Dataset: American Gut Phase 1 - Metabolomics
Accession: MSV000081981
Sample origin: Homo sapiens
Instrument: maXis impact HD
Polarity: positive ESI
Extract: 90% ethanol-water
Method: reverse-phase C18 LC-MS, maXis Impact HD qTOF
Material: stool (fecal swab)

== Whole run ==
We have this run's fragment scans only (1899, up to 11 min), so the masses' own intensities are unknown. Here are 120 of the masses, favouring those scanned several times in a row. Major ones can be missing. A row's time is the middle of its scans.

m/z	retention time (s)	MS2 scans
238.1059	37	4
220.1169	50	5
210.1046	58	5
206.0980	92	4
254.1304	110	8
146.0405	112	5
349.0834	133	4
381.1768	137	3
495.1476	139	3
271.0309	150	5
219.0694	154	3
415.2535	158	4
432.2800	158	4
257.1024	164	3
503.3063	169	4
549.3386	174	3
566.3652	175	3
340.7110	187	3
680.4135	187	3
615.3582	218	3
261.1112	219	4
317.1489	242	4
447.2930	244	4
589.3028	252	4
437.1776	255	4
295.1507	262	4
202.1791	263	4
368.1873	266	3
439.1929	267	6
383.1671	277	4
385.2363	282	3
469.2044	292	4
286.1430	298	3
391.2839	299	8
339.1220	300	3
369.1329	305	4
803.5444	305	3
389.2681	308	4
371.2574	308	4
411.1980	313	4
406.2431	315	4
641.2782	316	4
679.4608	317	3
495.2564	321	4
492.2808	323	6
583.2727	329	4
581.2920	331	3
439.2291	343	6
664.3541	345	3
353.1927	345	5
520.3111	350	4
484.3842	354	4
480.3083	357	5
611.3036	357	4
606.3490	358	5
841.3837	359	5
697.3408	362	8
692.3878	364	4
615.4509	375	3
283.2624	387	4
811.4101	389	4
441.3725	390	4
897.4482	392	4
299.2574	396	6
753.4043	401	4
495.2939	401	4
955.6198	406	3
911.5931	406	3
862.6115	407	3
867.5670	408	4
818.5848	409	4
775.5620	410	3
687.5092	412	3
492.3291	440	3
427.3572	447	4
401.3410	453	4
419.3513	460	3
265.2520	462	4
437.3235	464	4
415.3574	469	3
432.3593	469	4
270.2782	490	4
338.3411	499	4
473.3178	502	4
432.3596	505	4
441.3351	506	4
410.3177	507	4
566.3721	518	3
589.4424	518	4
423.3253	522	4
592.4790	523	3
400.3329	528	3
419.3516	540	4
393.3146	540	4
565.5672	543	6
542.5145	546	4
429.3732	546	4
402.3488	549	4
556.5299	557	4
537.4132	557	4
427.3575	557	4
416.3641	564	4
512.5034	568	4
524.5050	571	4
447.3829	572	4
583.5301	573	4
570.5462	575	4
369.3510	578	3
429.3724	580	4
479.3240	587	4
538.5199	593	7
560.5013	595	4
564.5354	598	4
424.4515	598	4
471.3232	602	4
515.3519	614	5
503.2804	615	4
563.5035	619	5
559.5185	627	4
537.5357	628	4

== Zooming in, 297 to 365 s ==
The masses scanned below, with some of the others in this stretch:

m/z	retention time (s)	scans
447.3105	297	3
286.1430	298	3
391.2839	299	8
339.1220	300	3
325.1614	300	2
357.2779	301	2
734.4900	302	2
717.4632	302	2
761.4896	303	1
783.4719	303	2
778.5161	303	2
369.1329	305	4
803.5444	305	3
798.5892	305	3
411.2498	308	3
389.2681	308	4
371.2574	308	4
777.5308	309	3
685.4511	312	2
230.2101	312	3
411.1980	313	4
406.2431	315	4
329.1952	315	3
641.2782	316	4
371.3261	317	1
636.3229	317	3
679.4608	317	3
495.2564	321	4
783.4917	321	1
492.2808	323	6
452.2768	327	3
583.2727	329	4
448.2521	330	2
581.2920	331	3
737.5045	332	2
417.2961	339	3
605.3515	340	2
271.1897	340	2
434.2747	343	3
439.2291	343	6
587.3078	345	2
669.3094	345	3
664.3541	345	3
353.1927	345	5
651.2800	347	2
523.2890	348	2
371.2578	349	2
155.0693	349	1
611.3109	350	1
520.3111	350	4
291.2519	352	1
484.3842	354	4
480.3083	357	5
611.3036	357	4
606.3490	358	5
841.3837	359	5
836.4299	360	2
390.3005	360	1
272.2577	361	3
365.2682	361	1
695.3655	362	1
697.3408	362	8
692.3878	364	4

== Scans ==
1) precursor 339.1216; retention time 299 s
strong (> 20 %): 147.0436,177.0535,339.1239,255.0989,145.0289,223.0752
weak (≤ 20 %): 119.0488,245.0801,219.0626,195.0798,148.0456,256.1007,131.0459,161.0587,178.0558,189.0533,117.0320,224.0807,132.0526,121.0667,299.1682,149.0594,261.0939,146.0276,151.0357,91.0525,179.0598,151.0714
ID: Fragment formulas: 177.0535 C10H9O3+, 147.0436 C9H7O2+. Putatively Demethoxycurcumin (C20H18O5, [M+H]+): COc1cc(C=CC(=O)CC(=O)C=Cc2ccc(O)cc2)ccc1O. Compound class: Phenylpropanoids and polyketides > Diarylheptanoids.

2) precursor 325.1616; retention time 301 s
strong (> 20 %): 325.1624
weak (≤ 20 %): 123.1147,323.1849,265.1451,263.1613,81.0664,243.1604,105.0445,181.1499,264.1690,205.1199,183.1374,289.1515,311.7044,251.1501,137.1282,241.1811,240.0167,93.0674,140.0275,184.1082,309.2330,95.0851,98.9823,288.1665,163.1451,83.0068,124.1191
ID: Ion formula probably C15H26NaO6+. This scan alone may not settle the call.

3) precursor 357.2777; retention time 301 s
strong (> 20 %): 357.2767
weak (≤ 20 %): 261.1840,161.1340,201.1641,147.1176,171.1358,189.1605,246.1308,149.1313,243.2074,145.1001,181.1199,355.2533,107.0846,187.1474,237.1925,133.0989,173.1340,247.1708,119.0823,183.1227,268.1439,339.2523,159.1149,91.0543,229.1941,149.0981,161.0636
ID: Assigned product ions: 261.1840 C17H25O2+, 243.2074 C18H27+, 201.1641 C15H21+, 171.1358 C10H19O2+, 149.1313 C11H17+, 145.1001 C11H13+. Composition C24H37O2+; not identified further.

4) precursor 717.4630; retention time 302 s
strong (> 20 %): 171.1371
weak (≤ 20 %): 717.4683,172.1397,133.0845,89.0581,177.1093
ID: [M+H]+ of C34H68O15, probably CCCCCCCC(=O)OCCOCCOCCOCCOCCOCCOCCOCCOCCOCCOCCOCCOCCO. Class: Fatty Acyls.
Possible structures for C34H68O15 [M+H]+ (probability):
  CCCCCCCC(=O)OCCOCCOCCOCCOCCOCCOCCOCCOCCOCCOCCOCCOCCO 0.74
  not listed 0.26

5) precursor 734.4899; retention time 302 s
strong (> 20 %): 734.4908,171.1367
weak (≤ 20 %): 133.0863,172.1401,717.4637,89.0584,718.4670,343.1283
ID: Elutes with scan 4, and together they fit one molecule, C34H68O15, as [M+H]+ there and [M+NH4]+ here. Mass differences fit NH3 to 717.4637. [M+NH4]+ of C34H68O15, probably CCCCCCCC(=O)OCCOCCOCCOCCOCCOCCOCCOCCOCCOCCOCCOCCOCCO. Class: Fatty Acyls.
Possible structures for C34H68O15 [M+NH4]+ (probability):
  CCCCCCCC(=O)OCCOCCOCCOCCOCCOCCOCCOCCOCCOCCOCCOCCOCCO 0.73
  CCCCC(CC)C(=O)OCCOCCOCCOCCOCCOCCOCCOCCOCCOCCOCCOCCOCCO 0.04
  not listed 0.23

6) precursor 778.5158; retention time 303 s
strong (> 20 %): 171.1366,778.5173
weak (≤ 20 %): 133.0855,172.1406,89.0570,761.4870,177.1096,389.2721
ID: Assigned product ions: 761.4870 C36H73O16+, 171.1366 C10H19O2+, 133.0855 C6H13O3+. Tentatively CCCCCCCC(=O)OCCOCCOCCOCCOCCOCCOCCOCCOCCOCCOCCOCCOCCOCCO (C36H72O16, [M+NH4]+). Class: Fatty Acyls.
Possible structures for C36H72O16 [M+NH4]+ (probability):
  CCCCCCCC(=O)OCCOCCOCCOCCOCCOCCOCCOCCOCCOCCOCCOCCOCCOCCO 0.70
  CCCCC(CC)C(=O)OCCOCCOCCOCCOCCOCCOCCOCCOCCOCCOCCOCCOCCOCCO 0.04
  not listed 0.26

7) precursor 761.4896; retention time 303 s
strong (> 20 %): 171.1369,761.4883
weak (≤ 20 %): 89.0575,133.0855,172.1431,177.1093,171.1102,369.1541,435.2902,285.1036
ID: Elutes with scan 6, and together they fit one molecule, C36H72O16, as [M+NH4]+ there and [M+H]+ here. Assigned product ions: 171.1369 C10H19O2+, 133.0855 C6H13O3+. Tentatively CCCCCCCC(=O)OCCOCCOCCOCCOCCOCCOCCOCCOCCOCCOCCOCCOCCOCCO (C36H72O16, [M+H]+). Class: Fatty Acyls.
Possible structures for C36H72O16 [M+H]+ (probability):
  CCCCCCCC(=O)OCCOCCOCCOCCOCCOCCOCCOCCOCCOCCOCCOCCOCCOCCO 0.66
  CCCCC(CC)C(=O)OCCOCCOCCOCCOCCOCCOCCOCCOCCOCCOCCOCCOCCOCCO 0.06
  not listed 0.28

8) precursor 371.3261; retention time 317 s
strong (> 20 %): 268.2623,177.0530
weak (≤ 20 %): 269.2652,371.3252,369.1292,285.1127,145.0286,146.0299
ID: Composition C21H43N2O3+; not identified further.

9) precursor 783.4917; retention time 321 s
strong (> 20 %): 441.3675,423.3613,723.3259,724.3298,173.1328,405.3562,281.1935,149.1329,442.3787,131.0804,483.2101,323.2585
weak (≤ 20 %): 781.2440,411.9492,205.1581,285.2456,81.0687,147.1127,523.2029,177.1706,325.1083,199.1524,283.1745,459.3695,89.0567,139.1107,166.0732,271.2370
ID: Ion formula probably C42H71O13+.

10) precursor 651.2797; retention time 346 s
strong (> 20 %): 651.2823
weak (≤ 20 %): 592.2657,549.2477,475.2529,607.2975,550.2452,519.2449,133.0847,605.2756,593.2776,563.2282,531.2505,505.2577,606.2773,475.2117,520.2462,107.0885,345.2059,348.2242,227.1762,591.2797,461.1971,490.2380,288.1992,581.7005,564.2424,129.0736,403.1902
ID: Mass differences fit CH2O2 to 605.2756. Ion formula probably C37H39N4O7+.

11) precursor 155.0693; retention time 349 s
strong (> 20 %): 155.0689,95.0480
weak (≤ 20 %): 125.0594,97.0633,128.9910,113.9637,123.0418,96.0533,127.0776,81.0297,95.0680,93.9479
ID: Mass differences fit CH2O to 125.0594, CH4O to 123.0418, C2H4O2 to 95.0480. Ion formula probably C8H11O3+. This scan alone may not settle the call.
Possible structures for C8H10O3 [M+H]+ (probability):
  5-methoxy-6-methyl-4H-pyran-3-carbaldehyde, COC1=C(C)OC=C(C=O)C1 0.12
  3-methoxy-2-methyl-4H-pyran-4-carbaldehyde, COC1=C(C)OC=CC1C=O 0.10
  (2,4,5-trimethylfuran-3-yl) formate, Cc1oc(C)c(OC=O)c1C 0.03
  not listed 0.75

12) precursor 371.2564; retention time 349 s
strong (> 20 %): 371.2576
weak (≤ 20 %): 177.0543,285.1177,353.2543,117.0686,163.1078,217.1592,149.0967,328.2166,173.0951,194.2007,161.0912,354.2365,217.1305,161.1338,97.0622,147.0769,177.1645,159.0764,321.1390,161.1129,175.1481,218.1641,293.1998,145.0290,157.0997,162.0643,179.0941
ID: Ion formula probably C24H35O3+.

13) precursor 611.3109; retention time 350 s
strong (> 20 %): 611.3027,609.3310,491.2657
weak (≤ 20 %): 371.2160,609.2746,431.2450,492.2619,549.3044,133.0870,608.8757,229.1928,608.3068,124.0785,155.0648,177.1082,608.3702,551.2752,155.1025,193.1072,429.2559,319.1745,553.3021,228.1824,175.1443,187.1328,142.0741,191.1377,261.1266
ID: Mass differences fit C6H12O6 to 431.2450.

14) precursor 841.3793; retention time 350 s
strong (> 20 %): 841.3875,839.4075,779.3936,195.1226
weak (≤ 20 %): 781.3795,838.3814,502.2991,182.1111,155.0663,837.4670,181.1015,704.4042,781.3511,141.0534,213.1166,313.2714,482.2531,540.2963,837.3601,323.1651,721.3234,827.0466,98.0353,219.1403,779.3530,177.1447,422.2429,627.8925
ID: Mass differences fit C2H4O2 to 781.3511.

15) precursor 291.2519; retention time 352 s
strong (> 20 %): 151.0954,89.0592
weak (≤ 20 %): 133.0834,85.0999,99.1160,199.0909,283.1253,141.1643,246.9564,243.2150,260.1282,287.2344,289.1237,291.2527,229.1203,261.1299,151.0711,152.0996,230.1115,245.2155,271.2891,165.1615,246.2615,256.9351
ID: Likely formula C16H34O4 ([M+H]+, ion C16H35O4+). This scan alone may not settle the call.
Possible structures for C16H34O4 [M+H]+ (probability):
  2-[2-(2-decoxyethoxy)ethoxy]ethanol, CCCCCCCCCCOCCOCCOCCO 0.39
  not listed 0.61

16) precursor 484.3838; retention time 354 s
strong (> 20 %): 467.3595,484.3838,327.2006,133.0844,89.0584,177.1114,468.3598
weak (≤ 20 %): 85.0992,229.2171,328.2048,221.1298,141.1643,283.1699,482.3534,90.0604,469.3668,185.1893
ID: Ion formula probably C24H54NO8+. This scan alone may not settle the call.

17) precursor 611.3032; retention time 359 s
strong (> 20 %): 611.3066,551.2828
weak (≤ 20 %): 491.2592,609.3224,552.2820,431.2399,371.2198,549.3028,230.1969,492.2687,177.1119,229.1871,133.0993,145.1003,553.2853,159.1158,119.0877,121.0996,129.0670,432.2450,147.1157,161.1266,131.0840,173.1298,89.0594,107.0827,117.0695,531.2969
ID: Mass differences fit C2H4O2 to 551.2828, C6H12O6 to 431.2399. Low-mass fragments fit 159.1158 C12H15+, 147.1157 C11H15+, 145.1003 C11H13+, 117.0695 C9H9+, 89.0594 C4H9O2+.

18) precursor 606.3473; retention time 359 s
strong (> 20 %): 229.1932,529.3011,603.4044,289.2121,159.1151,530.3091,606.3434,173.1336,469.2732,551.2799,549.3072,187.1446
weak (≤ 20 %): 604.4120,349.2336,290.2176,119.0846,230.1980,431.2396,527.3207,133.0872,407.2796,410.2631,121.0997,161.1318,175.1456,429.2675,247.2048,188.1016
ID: Ion formula probably C29H52NO12+. This scan alone may not settle the call.

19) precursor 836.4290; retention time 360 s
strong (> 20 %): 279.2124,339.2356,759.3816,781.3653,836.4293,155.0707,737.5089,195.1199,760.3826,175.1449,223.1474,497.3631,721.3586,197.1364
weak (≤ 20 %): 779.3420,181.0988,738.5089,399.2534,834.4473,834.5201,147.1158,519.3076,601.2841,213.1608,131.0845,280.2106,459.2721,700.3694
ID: Ion formula probably C39H66NO18+. This scan alone may not settle the call.

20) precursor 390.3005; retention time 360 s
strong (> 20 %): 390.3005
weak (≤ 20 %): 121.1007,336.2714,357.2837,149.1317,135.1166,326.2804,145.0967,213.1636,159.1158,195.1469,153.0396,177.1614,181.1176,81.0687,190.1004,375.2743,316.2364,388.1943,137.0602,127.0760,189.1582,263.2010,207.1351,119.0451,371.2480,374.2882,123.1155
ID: Ion formula probably C24H40NO3+.
Possible structures (probability):
  Anagestone acetate, CC(=O)OC1(C(C)=O)CCC2C3CC(C)C4=CCCCC4(C)C3CCC21C as [M+NH4]+ 0.11
  CC(CNCC(=O)O)C1CCC2C3CC=C4CC(O)CCC4(C)C3CCC12C as [M+H]+ 0.03
  not listed 0.86

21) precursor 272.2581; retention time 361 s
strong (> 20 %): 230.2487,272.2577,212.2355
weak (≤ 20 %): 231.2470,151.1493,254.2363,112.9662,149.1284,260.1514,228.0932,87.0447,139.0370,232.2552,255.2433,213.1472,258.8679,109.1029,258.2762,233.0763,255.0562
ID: Mass differences fit C2H4O2 to 212.2355. Composition C16H34NO2+; not identified further. This scan alone may not settle the call.

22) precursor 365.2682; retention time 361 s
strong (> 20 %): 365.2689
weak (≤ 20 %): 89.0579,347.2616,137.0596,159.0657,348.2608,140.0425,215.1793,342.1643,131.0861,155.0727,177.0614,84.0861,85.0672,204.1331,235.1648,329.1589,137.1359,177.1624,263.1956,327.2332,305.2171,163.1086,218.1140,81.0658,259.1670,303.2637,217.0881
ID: Fragment formulas: 215.1793 C16H23+, 177.1624 C13H21+, 137.0596 C8H9O2+. Ion formula probably C22H37O4+.

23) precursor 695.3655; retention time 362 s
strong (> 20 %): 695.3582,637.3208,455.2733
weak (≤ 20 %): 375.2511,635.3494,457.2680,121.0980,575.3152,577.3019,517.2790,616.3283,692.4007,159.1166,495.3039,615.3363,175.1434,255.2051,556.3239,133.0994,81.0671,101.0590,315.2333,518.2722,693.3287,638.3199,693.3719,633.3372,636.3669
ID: Ion formula probably C36H55O13+. This scan alone may not settle the call.

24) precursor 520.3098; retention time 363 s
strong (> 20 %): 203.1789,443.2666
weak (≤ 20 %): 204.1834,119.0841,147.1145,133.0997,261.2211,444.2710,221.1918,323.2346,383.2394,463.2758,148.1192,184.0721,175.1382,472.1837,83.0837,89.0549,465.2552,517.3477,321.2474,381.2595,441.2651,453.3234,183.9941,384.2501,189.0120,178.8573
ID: Ion formula probably C25H46NO10+.

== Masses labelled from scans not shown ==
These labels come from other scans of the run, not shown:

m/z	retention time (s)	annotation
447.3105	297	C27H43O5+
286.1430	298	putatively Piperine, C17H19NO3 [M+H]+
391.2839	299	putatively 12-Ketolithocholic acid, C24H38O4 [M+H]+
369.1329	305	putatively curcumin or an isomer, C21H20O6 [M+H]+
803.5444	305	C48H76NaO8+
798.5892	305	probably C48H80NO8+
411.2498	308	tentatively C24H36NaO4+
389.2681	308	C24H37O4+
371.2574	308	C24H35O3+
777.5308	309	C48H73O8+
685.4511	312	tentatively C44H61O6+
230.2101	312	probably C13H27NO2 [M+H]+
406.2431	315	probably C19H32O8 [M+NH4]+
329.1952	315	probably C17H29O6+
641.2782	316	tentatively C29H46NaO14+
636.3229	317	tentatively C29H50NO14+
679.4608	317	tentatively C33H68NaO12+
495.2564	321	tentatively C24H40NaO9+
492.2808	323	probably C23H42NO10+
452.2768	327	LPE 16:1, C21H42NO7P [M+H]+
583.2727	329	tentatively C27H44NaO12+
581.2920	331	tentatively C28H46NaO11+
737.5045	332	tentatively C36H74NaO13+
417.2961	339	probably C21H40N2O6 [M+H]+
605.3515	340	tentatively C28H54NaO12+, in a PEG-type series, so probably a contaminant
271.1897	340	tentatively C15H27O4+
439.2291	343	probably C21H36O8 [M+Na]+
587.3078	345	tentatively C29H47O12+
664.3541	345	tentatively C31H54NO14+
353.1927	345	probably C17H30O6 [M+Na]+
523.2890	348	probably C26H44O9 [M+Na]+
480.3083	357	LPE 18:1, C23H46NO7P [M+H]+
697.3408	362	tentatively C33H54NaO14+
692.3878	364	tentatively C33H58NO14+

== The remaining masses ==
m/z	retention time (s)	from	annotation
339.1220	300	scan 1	putatively Demethoxycurcumin, C20H18O5 [M+H]+
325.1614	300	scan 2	tentatively C15H26NaO6+
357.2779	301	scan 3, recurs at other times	probably C24H37O2+ (perhaps background, or a peak's tail)
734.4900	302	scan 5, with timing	probably [M+NH4]+ of the molecule that gives 717.4632 (C34H68O15), usually a lab contaminant
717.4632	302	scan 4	likely CCCCCCCC(=O)OCCOCCOCCOCCOCCOCCOCCOCCOCCOCCOCCOCCOCCO, C34H68O15 [M+H]+, usually a lab contaminant
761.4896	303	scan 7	tentatively CCCCCCCC(=O)OCCOCCOCCOCCOCCOCCOCCOCCOCCOCCOCCOCCOCCOCCO, C36H72O16 [M+H]+, usually a lab contaminant
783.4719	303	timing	probably [M+Na]+ of the molecule that gives 761.4896 (C36H72O16), usually a lab contaminant
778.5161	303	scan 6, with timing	probably [M+NH4]+ of the molecule that gives 761.4896 (C36H72O16), usually a lab contaminant
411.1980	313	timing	probably [M+Na]+ of the molecule that gives 406.2431 (C19H32O8)
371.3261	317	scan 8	C21H43N2O3+
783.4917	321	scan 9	tentatively C42H71O13+
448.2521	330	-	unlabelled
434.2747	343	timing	probably [M+NH4]+ of the molecule that gives 439.2291 (C21H36O8)
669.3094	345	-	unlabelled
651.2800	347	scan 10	tentatively C37H39N4O7+
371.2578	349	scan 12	tentatively C24H35O3+
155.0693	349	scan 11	tentatively C8H11O3+
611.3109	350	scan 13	unlabelled
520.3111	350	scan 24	tentatively C25H46NO10+
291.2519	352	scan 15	probably C16H34O4 [M+H]+
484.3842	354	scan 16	tentatively C24H54NO8+
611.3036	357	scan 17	unlabelled
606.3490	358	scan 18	tentatively C29H52NO12+
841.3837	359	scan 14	unlabelled
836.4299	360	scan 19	tentatively C39H66NO18+
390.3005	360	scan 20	tentatively C24H40NO3+
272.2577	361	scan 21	probably C16H34NO2+
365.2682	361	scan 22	tentatively C22H37O4+
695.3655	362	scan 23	tentatively C36H55O13+

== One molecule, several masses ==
- At 302 s, 2 masses probably come from one molecule, likely CCCCCCCC(=O)OCCOCCOCCOCCOCCOCCOCCOCCOCCOCCOCCOCCOCCO (C34H68O15), usually a lab contaminant: 717.4632 [M+H]+ and 734.4900 [M+NH4]+.
- At 303 s, 3 masses probably come from one molecule, tentatively CCCCCCCC(=O)OCCOCCOCCOCCOCCOCCOCCOCCOCCOCCOCCOCCOCCOCCO (C36H72O16), usually a lab contaminant: 761.4896 [M+H]+, 783.4719 [M+Na]+ and 778.5161 [M+NH4]+.
- At 315 s, 2 masses probably come from one molecule, C19H32O8: 406.2431 [M+NH4]+ and 411.1980 [M+Na]+.
- At 343 s, 2 masses probably come from one molecule, C21H36O8: 439.2291 [M+Na]+ and 434.2747 [M+NH4]+.